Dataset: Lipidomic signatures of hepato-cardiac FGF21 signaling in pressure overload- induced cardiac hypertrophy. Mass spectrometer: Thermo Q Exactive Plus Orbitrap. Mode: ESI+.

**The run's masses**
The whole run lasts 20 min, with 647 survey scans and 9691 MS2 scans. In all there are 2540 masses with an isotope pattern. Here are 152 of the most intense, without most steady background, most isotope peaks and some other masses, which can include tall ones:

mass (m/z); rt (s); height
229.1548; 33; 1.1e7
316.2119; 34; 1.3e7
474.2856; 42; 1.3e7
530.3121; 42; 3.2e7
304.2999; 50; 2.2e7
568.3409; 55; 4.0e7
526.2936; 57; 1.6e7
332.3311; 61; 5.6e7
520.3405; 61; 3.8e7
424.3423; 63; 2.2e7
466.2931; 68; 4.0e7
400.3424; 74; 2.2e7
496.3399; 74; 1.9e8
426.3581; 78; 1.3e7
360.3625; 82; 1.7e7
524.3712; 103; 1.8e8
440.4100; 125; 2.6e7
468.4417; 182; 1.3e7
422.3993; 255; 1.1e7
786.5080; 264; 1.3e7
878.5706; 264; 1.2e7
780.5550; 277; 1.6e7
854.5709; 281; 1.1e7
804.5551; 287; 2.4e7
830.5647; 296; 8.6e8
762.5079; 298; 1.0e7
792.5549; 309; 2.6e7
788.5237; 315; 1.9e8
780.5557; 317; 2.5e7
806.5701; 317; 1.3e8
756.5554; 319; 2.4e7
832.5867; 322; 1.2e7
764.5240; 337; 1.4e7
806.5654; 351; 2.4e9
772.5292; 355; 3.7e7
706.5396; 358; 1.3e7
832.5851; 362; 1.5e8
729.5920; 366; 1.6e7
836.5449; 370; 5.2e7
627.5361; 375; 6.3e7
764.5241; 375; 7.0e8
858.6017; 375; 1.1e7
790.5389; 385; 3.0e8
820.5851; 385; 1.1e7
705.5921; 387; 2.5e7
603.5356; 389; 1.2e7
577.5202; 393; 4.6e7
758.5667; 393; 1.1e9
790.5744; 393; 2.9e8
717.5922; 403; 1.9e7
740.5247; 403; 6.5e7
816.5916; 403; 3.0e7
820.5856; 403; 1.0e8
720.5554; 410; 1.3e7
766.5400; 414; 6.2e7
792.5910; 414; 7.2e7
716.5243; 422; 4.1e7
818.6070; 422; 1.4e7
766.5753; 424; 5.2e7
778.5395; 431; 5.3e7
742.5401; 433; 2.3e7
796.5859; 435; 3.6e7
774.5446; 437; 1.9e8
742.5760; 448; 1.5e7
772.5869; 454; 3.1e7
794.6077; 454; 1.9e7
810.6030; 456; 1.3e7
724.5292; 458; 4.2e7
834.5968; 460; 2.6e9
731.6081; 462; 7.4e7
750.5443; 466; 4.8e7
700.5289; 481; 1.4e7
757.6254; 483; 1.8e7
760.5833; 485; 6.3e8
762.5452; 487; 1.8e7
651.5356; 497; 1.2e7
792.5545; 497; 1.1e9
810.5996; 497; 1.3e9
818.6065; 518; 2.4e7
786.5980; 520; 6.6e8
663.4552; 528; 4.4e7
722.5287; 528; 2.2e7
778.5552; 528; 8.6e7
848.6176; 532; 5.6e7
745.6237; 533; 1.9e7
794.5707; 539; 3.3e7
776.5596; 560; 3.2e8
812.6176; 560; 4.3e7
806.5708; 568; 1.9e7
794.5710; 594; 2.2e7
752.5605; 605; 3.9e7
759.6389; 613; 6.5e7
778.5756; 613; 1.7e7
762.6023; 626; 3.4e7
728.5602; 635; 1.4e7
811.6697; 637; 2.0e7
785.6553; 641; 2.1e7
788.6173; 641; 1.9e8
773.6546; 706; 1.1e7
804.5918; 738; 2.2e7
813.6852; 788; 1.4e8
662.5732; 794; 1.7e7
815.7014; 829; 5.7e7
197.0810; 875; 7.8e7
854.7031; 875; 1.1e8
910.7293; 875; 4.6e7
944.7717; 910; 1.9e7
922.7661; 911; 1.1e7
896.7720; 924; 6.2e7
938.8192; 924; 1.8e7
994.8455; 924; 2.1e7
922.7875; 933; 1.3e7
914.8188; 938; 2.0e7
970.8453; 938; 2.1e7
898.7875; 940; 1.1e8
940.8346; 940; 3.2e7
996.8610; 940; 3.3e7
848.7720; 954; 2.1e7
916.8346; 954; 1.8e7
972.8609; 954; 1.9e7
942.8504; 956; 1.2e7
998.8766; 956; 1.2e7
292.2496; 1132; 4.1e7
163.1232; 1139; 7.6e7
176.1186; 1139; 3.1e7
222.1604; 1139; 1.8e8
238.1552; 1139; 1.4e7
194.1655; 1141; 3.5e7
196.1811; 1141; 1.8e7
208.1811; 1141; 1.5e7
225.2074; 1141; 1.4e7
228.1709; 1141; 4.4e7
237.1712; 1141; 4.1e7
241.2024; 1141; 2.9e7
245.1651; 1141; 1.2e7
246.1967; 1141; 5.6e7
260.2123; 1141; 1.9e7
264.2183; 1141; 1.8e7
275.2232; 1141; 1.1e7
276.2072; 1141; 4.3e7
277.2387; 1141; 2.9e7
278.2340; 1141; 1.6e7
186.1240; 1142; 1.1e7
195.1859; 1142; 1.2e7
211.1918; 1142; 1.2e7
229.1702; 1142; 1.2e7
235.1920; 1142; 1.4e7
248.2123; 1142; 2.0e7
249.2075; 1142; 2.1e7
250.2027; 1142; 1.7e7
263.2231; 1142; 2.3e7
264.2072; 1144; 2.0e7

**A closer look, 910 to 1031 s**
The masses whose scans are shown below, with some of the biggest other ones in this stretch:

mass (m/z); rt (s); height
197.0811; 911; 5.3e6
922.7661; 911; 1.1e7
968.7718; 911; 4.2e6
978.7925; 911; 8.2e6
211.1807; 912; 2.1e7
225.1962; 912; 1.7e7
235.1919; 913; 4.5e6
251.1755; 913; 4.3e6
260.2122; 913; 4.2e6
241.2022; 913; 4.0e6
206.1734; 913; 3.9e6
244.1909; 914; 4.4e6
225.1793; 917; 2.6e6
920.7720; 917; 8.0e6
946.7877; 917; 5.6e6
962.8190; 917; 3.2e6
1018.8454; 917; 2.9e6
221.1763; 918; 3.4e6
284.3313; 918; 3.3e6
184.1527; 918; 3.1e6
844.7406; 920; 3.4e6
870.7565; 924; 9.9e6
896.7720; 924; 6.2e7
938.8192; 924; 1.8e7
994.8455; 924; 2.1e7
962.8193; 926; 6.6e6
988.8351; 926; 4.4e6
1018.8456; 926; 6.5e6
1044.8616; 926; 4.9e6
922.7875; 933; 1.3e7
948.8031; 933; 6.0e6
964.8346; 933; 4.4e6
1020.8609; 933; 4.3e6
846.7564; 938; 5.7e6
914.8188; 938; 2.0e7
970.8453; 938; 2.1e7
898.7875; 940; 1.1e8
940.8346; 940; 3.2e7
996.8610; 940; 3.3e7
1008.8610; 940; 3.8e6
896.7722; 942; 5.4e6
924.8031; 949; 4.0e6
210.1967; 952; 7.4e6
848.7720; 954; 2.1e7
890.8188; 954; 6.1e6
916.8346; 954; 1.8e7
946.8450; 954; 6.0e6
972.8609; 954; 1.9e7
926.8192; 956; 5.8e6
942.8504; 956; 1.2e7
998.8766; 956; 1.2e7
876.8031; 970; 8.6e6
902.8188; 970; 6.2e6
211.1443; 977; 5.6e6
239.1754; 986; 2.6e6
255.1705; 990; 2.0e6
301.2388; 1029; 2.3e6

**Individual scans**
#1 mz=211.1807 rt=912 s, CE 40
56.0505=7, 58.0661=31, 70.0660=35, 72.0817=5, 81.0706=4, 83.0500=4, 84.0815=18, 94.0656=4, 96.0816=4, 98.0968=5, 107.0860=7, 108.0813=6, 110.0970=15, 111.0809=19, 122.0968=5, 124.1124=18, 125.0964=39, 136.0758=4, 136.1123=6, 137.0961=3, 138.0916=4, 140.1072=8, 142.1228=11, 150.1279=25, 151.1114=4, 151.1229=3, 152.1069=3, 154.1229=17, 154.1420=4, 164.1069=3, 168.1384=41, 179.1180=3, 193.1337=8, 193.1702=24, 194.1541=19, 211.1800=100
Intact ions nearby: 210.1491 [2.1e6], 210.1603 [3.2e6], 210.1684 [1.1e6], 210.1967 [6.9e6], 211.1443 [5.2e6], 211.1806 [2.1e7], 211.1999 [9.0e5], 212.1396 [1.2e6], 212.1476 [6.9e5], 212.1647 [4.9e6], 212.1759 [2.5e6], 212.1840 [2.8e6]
Mass differences fit NH3 to 194.1541, H2O to 193.1702. Small ions: 136.1123 C9H14N+, 125.0964 C8H13O+, 124.1124 C8H14N+, 111.0809 C7H11O+, 110.0970 C7H12N+, 108.0813 C7H10N+, 107.0860 C8H11+, 98.0968 C6H12N+, 96.0816 C6H10N+, 94.0656 C6H8N+, 84.0815 C5H10N+, 83.0500 C5H7O+, 81.0706 C6H9+, 72.0817 C4H10N+, 70.0660 C4H8N+. Commonly read as 84.0815 (lysine or pipecolate immonium), 70.0660 (proline immonium), though other structures fit.

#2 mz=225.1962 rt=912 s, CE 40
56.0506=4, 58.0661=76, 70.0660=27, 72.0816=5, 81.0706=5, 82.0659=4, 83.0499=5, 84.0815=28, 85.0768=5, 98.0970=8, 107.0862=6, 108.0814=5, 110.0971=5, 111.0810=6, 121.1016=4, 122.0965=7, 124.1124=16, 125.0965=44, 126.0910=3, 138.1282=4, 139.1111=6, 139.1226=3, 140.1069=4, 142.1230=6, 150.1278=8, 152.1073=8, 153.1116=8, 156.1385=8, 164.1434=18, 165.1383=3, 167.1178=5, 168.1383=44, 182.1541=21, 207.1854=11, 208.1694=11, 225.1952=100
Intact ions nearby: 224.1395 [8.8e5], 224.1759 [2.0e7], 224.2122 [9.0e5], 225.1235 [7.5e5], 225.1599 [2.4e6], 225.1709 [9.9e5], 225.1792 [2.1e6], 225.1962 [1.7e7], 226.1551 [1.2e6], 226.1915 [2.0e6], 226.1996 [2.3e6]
Mass differences fit NH3 to 208.1694, H2O to 207.1854. Small ions: 138.1282 C9H16N+, 125.0965 C8H13O+, 124.1124 C8H14N+, 111.0810 C7H11O+, 110.0971 C7H12N+, 108.0814 C7H10N+, 107.0862 C8H11+, 98.0970 C6H12N+, 85.0768 C4H9N2+, 84.0815 C5H10N+, 83.0499 C5H7O+, 81.0706 C6H9+, 72.0816 C4H10N+, 70.0660 C4H8N+. Commonly read as 84.0815 (lysine or pipecolate immonium), 70.0660 (proline immonium), though other structures fit.

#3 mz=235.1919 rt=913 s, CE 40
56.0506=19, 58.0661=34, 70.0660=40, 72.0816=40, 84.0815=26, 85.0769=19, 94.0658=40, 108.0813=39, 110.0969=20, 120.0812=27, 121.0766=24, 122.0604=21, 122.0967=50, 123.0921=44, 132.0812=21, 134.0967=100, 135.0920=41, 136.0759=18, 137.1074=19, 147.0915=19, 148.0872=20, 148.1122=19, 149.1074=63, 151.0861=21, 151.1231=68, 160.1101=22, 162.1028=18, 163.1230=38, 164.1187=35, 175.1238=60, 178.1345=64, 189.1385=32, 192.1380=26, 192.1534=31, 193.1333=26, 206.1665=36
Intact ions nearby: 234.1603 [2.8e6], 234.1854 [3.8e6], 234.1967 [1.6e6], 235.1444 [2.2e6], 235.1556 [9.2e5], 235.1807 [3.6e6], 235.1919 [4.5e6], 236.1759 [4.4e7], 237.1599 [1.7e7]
Small ions: 164.1187 C9H14N3+, 148.0872 C8H10N3+, 132.0812 C9H10N+, 123.0921 C7H11N2+, 121.0766 C7H9N2+, 110.0969 C7H12N+, 108.0813 C7H10N+, 94.0658 C6H8N+, 85.0769 C4H9N2+, 84.0815 C5H10N+, 72.0816 C4H10N+, 70.0660 C4H8N+. Commonly read as 84.0815 (lysine or pipecolate immonium), 70.0660 (proline immonium), though other structures fit. The spectrum may be mixed.

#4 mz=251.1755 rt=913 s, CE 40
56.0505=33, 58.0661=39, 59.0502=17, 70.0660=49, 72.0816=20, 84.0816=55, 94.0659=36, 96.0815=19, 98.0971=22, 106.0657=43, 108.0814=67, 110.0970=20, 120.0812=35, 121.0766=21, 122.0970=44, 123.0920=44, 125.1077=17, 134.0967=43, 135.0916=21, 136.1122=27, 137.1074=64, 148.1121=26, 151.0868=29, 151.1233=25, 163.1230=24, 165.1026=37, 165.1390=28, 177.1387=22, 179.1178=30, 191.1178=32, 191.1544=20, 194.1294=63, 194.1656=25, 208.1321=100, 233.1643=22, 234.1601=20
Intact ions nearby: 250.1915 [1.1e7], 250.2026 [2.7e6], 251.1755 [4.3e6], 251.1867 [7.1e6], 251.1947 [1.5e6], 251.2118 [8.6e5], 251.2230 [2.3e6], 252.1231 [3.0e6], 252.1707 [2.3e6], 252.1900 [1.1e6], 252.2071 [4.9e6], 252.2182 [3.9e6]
Tentative composition C14H23N2O2+. This spectrum alone may not be enough to confirm it. (p = 0.75) The spectrum may be mixed.
Fragment ions:
- 56.0505 = C3H6N+
- 58.0661 = C3H8N+
- 59.0502 = C3H7O+
- 70.0660 = C4H8N+
- 72.0816 = C4H10N+
- 84.0816 = C5H10N+
- 94.0659 = C6H8N+
- 96.0815 = C6H10N+
- 98.0971 = C6H12N+
- 106.0657 = C7H8N+
- 108.0814 = C7H10N+
- 110.0970 = C7H12N+
- 121.0766 = C7H9N2+
- 123.0920 = C7H11N2+
- 125.1077 = C7H13N2+
- 136.1122 = C9H14N+
- 137.1074 = C8H13N2+
- 148.1121 = C10H14N+
- 151.0868 = C8H11N2O+
- 151.1233 = C9H15N2+
- 163.1230 = C10H15N2+
- 165.1026 = C9H13N2O+
- 165.1390 = C10H17N2+
- 177.1387 = C11H17N2+
- 191.1544 = C12H19N2+

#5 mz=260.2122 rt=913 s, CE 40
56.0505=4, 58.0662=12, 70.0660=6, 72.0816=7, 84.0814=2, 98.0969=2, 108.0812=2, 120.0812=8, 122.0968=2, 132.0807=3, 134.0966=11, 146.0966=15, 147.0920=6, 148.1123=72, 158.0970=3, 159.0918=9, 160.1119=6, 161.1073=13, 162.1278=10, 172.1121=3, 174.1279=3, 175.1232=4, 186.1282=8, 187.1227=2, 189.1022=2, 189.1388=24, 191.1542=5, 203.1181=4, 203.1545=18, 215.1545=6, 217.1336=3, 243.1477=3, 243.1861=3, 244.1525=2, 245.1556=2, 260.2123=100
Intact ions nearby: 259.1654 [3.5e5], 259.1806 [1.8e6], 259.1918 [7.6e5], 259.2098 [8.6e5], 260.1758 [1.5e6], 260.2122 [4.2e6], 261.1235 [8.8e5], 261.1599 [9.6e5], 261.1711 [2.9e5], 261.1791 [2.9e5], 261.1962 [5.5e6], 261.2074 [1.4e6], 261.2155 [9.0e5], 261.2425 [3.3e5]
Small ions: 147.0920 C9H11N2+, 72.0816 C4H10N+, 70.0660 C4H8N+.

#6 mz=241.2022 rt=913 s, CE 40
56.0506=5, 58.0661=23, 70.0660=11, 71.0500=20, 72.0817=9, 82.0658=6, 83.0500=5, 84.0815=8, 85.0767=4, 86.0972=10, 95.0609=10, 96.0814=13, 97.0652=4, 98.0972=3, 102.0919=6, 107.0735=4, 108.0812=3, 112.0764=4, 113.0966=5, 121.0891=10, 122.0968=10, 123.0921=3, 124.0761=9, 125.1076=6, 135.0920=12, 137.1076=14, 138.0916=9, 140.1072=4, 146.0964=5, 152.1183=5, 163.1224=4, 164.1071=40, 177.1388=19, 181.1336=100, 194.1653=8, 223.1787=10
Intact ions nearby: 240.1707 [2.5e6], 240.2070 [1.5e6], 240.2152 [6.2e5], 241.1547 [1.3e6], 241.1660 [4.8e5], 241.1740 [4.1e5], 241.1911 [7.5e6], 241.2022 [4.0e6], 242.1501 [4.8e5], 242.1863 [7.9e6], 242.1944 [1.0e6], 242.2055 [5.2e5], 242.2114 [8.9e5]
Small ions: 137.1076 C8H13N2+, 125.1076 C7H13N2+, 124.0761 C7H10NO+, 102.0919 C5H12NO+, 96.0814 C6H10N+, 95.0609 C5H7N2+, 86.0972 C5H12N+, 84.0815 C5H10N+, 82.0658 C5H8N+, 72.0817 C4H10N+, 70.0660 C4H8N+. The spectrum may be mixed.

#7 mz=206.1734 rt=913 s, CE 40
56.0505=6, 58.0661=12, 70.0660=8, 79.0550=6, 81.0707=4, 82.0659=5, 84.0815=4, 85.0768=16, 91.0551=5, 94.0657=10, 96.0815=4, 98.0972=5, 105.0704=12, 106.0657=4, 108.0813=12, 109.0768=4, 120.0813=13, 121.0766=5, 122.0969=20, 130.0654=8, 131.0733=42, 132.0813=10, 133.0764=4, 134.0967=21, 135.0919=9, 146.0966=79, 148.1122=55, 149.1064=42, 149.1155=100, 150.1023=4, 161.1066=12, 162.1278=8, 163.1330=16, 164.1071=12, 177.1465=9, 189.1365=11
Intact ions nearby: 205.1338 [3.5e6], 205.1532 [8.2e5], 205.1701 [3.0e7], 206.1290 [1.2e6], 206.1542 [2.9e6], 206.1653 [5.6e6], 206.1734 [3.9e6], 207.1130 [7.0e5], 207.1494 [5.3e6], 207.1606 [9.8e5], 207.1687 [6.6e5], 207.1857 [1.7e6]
No annotation. The spectrum may be mixed.

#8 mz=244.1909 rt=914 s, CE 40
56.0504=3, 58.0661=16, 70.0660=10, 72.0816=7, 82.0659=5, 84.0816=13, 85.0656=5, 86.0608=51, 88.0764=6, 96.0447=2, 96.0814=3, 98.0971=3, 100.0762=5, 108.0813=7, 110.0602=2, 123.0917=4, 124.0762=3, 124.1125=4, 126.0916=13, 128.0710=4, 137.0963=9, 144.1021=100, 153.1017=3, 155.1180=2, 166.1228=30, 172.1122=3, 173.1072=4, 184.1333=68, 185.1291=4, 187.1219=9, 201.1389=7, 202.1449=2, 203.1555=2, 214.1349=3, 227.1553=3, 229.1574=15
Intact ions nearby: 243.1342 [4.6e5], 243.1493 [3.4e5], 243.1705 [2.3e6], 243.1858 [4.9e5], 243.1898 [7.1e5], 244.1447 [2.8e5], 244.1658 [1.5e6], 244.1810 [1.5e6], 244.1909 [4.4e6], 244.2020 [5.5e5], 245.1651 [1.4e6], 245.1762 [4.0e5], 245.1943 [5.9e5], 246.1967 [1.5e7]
Small ions: 88.0764 C4H10NO+, 86.0608 C4H8NO+, 84.0816 C5H10N+, 72.0816 C4H10N+, 70.0660 C4H8N+.

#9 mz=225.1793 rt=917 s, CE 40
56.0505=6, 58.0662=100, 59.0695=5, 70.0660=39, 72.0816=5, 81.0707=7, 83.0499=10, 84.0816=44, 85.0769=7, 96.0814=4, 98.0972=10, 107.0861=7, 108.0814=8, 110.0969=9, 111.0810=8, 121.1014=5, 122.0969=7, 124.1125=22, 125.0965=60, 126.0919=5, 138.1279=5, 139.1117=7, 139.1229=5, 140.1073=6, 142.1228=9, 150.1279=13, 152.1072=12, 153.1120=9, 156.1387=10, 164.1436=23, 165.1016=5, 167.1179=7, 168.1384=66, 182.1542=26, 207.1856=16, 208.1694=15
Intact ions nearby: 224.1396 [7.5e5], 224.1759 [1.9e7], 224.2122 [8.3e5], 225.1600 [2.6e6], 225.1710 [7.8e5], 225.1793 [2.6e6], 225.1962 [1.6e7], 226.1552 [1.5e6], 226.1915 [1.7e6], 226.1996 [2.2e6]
No confident match or formula. The spectrum may be mixed.

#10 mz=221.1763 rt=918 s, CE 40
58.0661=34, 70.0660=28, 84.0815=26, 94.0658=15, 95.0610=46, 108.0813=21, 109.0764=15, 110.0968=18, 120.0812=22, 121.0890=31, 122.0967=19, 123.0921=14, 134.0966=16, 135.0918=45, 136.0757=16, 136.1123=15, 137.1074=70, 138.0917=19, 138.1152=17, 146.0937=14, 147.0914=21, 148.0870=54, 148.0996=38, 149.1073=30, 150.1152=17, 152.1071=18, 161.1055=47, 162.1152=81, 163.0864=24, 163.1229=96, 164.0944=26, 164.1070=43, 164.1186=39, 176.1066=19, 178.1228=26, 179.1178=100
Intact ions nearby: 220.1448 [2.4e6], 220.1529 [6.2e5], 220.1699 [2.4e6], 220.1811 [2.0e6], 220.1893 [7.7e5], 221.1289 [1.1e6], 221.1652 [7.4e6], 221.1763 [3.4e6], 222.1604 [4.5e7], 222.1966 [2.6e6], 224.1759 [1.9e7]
Composition C12H21N4+; not identified further. This ion alone may not settle the call. (p = 0.97) The spectrum may be mixed.
Fragment ions:
- 58.0661 = C3H8N+
- 70.0660 = C4H8N+
- 84.0815 = C5H10N+
- 94.0658 = C6H8N+
- 95.0610 = C5H7N2+
- 108.0813 = C7H10N+
- 109.0764 = C6H9N2+
- 110.0968 = C7H12N+
- 121.0890 = C8H11N+•
- 123.0921 = C7H11N2+
- 136.0757 = C6H8N4+•
- 136.1123 = C9H14N+
- 137.1074 = C8H13N2+
- 138.0917 = C6H10N4+•
- 148.0870 = C8H10N3+
- 148.0996 = C9H12N2+•
- 149.1073 = C9H13N2+
- 150.1152 = C9H14N2+•
- 152.1071 = C7H12N4+•
- 162.1152 = C10H14N2+•
- 163.1229 = C10H15N2+
- 164.1070 = C8H12N4+•
- 164.1186 = C9H14N3+
- 178.1228 = C9H14N4+•

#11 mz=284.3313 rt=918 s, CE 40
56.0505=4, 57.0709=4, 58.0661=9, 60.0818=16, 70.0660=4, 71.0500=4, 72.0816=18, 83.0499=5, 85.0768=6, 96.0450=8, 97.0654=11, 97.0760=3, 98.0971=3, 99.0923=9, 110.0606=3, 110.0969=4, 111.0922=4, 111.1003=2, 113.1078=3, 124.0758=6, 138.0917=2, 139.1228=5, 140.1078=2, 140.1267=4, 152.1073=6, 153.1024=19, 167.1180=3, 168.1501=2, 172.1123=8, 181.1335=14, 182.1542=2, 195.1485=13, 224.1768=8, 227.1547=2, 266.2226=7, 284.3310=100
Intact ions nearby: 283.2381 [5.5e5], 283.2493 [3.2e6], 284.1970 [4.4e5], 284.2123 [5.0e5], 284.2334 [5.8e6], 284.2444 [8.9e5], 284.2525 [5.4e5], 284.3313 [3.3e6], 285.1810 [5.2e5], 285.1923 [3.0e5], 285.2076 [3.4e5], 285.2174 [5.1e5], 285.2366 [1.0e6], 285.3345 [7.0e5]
Small ions: 83.0499 C5H7O+, 72.0816 C4H10N+, 71.0500 C4H7O+, 70.0660 C4H8N+. Commonly read as 70.0660 (proline immonium), though other structures fit. The spectrum may be mixed.

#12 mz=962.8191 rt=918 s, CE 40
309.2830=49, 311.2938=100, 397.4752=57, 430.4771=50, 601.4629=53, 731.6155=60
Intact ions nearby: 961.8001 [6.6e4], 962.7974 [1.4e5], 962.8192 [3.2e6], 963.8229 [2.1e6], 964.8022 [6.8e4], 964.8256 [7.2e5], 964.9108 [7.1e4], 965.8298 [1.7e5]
Tentative composition C62H108NO6+. Much of the strong signal is not assigned to this ion.

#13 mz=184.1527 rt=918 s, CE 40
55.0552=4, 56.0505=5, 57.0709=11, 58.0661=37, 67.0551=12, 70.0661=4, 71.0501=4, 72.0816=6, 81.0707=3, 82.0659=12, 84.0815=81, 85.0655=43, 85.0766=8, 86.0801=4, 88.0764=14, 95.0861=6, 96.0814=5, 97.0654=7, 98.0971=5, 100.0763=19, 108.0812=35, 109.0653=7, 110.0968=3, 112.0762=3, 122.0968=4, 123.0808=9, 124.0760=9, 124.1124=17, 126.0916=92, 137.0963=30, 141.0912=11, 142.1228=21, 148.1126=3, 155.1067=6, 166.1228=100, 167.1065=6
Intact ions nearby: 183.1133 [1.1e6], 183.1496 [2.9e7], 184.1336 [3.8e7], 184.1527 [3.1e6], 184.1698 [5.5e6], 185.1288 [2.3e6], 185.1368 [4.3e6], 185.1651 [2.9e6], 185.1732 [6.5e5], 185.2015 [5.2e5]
Tentative composition C10H19N2O+. What was isolated is the M+1 isotope of that ion. (p = 0.78) The spectrum may be mixed.

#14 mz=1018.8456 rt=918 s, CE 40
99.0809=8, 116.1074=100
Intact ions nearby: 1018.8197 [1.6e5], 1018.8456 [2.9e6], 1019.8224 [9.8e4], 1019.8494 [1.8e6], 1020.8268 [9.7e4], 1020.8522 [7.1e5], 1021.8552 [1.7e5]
Small ions: 116.1074 C6H14NO+, 99.0809 C6H11O+.

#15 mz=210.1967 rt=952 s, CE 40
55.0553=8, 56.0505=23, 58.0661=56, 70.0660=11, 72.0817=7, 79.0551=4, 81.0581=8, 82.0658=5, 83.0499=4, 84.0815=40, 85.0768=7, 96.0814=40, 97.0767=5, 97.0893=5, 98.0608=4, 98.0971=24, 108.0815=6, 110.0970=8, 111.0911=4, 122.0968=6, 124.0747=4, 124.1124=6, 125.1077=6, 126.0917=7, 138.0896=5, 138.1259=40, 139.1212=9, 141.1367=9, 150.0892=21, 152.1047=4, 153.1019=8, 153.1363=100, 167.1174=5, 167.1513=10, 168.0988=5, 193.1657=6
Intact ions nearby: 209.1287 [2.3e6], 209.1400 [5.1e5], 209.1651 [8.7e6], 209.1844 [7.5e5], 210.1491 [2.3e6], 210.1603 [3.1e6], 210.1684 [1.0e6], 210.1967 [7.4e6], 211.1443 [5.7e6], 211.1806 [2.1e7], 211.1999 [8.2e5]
Composition C12H24N3+; not identified further. (p = 0.91) The spectrum may be mixed.
Fragment ions:
- 55.0553 = C4H7+
- 56.0505 = C3H6N+
- 58.0661 = C3H8N+
- 70.0660 = C4H8N+
- 72.0817 = C4H10N+
- 79.0551 = C6H7+
- 82.0658 = C5H8N+
- 84.0815 = C5H10N+
- 85.0768 = C4H9N2+
- 96.0814 = C6H10N+
- 97.0767 = C5H9N2+
- 98.0971 = C6H12N+
- 108.0815 = C7H10N+
- 110.0970 = C7H12N+
- 124.1124 = C8H14N+
- 125.1077 = C7H13N2+

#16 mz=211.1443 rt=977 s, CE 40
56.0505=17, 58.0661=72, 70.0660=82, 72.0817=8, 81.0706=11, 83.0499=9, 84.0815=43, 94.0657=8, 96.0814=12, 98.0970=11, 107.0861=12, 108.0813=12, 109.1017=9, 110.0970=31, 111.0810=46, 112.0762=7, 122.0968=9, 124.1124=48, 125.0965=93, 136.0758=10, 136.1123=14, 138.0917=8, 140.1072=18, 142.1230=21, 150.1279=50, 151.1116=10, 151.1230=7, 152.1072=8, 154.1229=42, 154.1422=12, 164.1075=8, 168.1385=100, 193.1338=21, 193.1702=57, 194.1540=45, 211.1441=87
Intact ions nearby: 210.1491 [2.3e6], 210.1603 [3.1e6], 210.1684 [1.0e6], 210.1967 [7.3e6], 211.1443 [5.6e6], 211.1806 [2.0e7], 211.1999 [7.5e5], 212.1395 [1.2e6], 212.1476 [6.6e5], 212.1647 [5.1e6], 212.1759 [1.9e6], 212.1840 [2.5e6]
Likely formula C11H18N2O2 ([M+H]+, ion C11H19N2O2+). (p = 0.73) The spectrum may be mixed.
Fragment ions:
- 56.0505 = C3H6N+
- 58.0661 = C3H8N+
- 70.0660 = C4H8N+
- 72.0817 = C4H10N+
- 81.0706 = C6H9+
- 83.0499 = C5H7O+
- 84.0815 = C5H10N+
- 94.0657 = C6H8N+
- 96.0814 = C6H10N+
- 98.0970 = C6H12N+
- 107.0861 = C8H11+
- 108.0813 = C7H10N+
- 109.1017 = C8H13+
- 110.0970 = C7H12N+
- 111.0810 = C7H11O+
- 112.0762 = C6H10NO+
- 124.1124 = C8H14N+
- 125.0965 = C8H13O+
- 136.0758 = C8H10NO+
- 136.1123 = C9H14N+
- 138.0917 = C8H12NO+
- 140.1072 = C8H14NO+
- 142.1230 = C8H16NO+
- 150.1279 = C10H16N+
- 151.1116 = C10H15O+
- 151.1230 = C9H15N2+
- 152.1072 = C9H14NO+
- 154.1229 = C9H16NO+
- 164.1075 = C10H14NO+
- 168.1385 = C10H18NO+
- 193.1338 = C11H17N2O+
- 211.1441 = C11H19N2O2+ (precursor)

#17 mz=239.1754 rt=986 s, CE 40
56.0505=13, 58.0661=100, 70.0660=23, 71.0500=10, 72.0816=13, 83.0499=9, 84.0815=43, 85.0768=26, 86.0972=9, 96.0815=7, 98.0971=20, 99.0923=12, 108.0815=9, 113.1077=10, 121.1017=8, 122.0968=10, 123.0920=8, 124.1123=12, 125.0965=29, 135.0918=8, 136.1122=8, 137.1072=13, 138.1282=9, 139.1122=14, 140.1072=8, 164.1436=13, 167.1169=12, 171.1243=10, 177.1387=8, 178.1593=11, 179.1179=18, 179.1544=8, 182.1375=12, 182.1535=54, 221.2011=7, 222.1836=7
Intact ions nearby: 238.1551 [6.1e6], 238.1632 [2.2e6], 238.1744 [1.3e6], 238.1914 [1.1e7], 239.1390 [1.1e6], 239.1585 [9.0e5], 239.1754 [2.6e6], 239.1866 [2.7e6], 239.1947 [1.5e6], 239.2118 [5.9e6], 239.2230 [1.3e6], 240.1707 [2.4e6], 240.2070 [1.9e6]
Tentative composition C13H23N2O2+. This ion alone may not settle the call. (p = 0.90) The spectrum may be mixed.
Fragment ions:
- 56.0505 = C3H6N+
- 58.0661 = C3H8N+
- 70.0660 = C4H8N+
- 71.0500 = C4H7O+
- 72.0816 = C4H10N+
- 83.0499 = C5H7O+
- 84.0815 = C5H10N+
- 85.0768 = C4H9N2+
- 86.0972 = C5H12N+
- 96.0815 = C6H10N+
- 98.0971 = C6H12N+
- 99.0923 = C5H11N2+
- 108.0815 = C7H10N+
- 113.1077 = C6H13N2+
- 121.1017 = C9H13+
- 123.0920 = C7H11N2+
- 124.1123 = C8H14N+
- 125.0965 = C8H13O+
- 136.1122 = C9H14N+
- 137.1072 = C8H13N2+
- 138.1282 = C9H16N+
- 139.1122 = C9H15O+
- 140.1072 = C8H14NO+
- 164.1436 = C11H18N+
- 177.1387 = C11H17N2+
- 178.1593 = C12H20N+
- 179.1544 = C11H19N2+

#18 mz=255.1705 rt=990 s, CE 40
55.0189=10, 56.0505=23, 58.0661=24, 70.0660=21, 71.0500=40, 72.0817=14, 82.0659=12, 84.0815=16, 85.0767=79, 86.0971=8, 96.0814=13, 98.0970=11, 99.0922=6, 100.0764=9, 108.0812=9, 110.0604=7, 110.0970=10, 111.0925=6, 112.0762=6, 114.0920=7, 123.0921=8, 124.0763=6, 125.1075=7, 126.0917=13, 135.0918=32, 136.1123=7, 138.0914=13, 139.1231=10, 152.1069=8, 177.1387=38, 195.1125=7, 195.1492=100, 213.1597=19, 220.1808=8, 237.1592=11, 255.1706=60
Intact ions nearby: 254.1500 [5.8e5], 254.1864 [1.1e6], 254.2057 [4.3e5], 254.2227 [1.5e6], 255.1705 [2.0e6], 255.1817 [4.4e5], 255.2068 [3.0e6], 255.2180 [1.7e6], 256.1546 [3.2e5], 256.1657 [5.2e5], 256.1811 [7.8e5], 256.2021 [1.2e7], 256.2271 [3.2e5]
Mass differences fit C2H4O2 to 195.1492. Small ions: 136.1123 C9H14N+, 126.0917 C7H12NO+, 125.1075 C7H13N2+, 124.0763 C7H10NO+, 123.0921 C7H11N2+, 114.0920 C6H12NO+, 112.0762 C6H10NO+, 111.0925 C6H11N2+, 110.0970 C7H12N+, 110.0604 C6H8NO+, 108.0812 C7H10N+, 100.0764 C5H10NO+, 99.0922 C5H11N2+, 98.0970 C6H12N+, 96.0814 C6H10N+, 86.0971 C5H12N+, 85.0767 C4H9N2+, 84.0815 C5H10N+, 82.0659 C5H8N+, 72.0817 C4H10N+, 71.0500 C4H7O+, 70.0660 C4H8N+. Commonly read as 84.0815 (lysine or pipecolate immonium), 70.0660 (proline immonium), though other structures fit. The spectrum may be mixed.

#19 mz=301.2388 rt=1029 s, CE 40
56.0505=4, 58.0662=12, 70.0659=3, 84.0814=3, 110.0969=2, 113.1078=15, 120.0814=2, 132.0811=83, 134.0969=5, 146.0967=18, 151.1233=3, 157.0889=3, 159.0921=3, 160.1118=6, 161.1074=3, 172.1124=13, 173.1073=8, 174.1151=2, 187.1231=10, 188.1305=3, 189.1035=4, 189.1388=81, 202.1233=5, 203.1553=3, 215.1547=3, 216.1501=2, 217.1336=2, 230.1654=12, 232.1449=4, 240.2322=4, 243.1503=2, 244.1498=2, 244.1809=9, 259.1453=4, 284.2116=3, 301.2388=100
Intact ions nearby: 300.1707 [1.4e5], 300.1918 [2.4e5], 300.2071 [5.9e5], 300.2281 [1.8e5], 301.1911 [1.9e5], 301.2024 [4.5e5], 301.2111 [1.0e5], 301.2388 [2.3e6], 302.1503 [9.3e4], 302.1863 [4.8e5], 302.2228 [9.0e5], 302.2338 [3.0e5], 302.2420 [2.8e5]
Small ions: 172.1124 C12H14N+, 146.0967 C10H12N+, 132.0811 C9H10N+, 113.1078 C6H13N2+.

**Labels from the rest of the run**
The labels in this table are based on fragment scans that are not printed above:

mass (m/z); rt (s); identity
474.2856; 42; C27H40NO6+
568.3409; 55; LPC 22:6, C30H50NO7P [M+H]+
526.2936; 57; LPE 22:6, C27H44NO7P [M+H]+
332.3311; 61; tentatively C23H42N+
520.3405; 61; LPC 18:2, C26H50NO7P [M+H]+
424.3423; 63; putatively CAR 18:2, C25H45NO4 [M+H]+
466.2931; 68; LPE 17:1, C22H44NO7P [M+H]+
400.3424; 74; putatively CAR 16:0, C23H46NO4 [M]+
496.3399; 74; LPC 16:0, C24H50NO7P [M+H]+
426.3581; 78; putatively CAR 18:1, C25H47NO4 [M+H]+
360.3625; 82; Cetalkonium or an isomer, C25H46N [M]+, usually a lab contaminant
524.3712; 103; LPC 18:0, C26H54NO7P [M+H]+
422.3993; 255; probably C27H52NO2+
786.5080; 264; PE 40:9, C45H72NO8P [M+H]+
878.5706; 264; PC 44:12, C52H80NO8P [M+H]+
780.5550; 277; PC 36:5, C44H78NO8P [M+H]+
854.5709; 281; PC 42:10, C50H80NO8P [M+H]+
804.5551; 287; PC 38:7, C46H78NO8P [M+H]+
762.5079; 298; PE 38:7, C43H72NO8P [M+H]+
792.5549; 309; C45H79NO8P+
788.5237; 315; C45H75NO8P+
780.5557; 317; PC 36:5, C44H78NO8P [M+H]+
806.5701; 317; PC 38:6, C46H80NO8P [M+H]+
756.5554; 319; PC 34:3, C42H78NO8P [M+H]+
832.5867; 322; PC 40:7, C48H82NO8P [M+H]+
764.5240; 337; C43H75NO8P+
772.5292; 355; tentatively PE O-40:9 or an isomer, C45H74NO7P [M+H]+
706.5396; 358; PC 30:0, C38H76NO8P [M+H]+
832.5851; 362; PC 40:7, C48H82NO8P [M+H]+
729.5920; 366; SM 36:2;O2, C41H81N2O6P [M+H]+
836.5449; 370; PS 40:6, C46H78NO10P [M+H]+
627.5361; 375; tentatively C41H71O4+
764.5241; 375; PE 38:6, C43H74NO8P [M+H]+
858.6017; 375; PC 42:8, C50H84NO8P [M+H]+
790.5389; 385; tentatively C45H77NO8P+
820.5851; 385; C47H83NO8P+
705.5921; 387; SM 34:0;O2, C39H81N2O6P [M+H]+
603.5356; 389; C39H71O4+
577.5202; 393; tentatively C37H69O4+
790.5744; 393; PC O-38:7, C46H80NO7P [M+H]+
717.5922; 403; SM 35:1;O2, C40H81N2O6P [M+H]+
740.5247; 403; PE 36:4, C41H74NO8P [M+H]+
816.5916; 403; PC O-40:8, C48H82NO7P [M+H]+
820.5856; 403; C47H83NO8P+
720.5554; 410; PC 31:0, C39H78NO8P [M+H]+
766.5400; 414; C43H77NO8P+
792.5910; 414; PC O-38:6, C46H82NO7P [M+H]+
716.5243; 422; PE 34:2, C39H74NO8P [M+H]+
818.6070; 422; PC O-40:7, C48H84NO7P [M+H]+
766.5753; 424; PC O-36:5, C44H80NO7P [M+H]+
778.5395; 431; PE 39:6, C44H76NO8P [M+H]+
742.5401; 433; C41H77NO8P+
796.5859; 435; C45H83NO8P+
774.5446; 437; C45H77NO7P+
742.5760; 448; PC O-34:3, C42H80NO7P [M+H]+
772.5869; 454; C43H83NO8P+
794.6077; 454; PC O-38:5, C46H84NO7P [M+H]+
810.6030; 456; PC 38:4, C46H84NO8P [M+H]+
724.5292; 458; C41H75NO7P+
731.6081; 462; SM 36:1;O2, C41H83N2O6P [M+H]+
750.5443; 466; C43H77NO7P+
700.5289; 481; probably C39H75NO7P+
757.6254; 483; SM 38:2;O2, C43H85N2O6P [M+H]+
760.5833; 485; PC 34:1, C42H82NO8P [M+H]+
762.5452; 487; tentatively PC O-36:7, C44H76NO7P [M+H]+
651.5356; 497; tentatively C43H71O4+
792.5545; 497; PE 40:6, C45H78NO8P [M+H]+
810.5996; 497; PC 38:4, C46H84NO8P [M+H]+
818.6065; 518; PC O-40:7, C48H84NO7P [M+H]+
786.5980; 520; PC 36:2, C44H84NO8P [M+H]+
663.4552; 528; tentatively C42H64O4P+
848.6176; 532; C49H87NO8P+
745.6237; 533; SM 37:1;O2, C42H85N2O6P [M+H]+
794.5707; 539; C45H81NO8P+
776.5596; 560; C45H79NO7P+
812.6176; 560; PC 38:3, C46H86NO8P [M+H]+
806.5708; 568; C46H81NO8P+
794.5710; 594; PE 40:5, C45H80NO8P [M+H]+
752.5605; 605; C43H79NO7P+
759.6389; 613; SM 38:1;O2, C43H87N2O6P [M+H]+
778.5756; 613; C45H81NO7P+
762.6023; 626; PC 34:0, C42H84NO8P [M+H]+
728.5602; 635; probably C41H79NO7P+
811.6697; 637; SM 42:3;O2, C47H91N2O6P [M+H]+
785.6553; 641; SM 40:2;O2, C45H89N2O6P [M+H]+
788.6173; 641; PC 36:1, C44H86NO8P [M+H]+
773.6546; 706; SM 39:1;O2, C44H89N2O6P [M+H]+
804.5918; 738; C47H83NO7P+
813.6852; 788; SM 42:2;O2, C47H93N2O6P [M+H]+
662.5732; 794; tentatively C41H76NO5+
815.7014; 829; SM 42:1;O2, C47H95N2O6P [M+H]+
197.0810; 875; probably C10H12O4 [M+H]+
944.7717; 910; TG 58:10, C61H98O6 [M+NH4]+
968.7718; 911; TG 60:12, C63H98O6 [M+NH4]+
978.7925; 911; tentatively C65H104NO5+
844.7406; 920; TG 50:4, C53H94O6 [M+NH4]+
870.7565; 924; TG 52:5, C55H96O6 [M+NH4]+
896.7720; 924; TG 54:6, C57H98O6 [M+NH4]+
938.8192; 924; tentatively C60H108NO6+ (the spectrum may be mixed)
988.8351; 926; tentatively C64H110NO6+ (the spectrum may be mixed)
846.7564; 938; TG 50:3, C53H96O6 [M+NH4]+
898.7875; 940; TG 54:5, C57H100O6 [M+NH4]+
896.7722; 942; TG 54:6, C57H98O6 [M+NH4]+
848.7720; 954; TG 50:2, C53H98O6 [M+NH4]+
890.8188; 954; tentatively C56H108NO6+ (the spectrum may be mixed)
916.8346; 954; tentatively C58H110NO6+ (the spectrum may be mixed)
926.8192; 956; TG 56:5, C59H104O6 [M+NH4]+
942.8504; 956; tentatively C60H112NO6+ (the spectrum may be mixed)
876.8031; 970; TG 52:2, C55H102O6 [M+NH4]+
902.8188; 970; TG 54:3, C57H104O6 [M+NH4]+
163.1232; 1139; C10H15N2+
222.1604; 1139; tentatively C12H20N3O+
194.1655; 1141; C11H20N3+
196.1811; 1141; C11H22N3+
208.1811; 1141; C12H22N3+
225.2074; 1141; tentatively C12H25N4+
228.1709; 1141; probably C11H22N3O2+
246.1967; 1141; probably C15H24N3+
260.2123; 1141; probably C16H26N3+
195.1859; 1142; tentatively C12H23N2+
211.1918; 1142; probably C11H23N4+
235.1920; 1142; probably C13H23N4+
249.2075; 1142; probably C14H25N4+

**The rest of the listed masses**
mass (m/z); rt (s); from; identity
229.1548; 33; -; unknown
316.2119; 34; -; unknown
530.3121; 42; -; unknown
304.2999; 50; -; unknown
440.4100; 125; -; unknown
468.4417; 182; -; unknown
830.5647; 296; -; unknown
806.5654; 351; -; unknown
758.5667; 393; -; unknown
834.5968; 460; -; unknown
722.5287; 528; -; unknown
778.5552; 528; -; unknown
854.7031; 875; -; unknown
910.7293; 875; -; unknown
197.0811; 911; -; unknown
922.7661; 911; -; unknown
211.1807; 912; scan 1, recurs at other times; unknown (perhaps background, or a peak's tail)
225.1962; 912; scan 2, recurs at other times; unknown (perhaps background, or a peak's tail)
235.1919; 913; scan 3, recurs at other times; unknown (perhaps background, or a peak's tail)
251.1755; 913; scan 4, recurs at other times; tentatively C14H23N2O2+ (the spectrum may be mixed) (perhaps background, or a peak's tail)
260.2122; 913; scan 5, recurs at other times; unknown (perhaps background, or a peak's tail)
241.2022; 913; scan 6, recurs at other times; unknown (perhaps background, or a peak's tail)
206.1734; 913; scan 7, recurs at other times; unknown (perhaps background, or a peak's tail)
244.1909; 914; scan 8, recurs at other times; unknown (perhaps background, or a peak's tail)
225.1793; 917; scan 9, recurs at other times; unknown (perhaps background, or a peak's tail)
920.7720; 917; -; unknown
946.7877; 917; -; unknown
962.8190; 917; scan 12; tentatively C62H108NO6+ (the spectrum may be mixed)
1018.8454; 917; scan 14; unknown
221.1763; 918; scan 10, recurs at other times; probably C12H21N4+ (the spectrum may be mixed) (perhaps background, or a peak's tail)
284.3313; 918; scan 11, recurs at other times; unknown (perhaps background, or a peak's tail)
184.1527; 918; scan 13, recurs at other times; perhaps an isotope peak of C10H19N2O+ (perhaps background, or a peak's tail)
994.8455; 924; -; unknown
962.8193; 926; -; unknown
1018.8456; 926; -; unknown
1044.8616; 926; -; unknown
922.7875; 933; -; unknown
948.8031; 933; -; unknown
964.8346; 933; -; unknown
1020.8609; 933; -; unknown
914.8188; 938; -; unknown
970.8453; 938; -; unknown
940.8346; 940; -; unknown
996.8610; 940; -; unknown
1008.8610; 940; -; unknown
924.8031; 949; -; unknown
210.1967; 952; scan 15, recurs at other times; C12H24N3+ (the spectrum may be mixed) (perhaps background, or a peak's tail)
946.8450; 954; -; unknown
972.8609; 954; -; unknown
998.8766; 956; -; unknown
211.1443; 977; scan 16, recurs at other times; probably C11H18N2O2 [M+H]+ (the spectrum may be mixed) (perhaps background, or a peak's tail)
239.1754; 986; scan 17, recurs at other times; tentatively C13H23N2O2+ (the spectrum may be mixed) (perhaps background, or a peak's tail)
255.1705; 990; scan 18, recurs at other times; unknown (perhaps background, or a peak's tail)
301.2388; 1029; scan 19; unknown
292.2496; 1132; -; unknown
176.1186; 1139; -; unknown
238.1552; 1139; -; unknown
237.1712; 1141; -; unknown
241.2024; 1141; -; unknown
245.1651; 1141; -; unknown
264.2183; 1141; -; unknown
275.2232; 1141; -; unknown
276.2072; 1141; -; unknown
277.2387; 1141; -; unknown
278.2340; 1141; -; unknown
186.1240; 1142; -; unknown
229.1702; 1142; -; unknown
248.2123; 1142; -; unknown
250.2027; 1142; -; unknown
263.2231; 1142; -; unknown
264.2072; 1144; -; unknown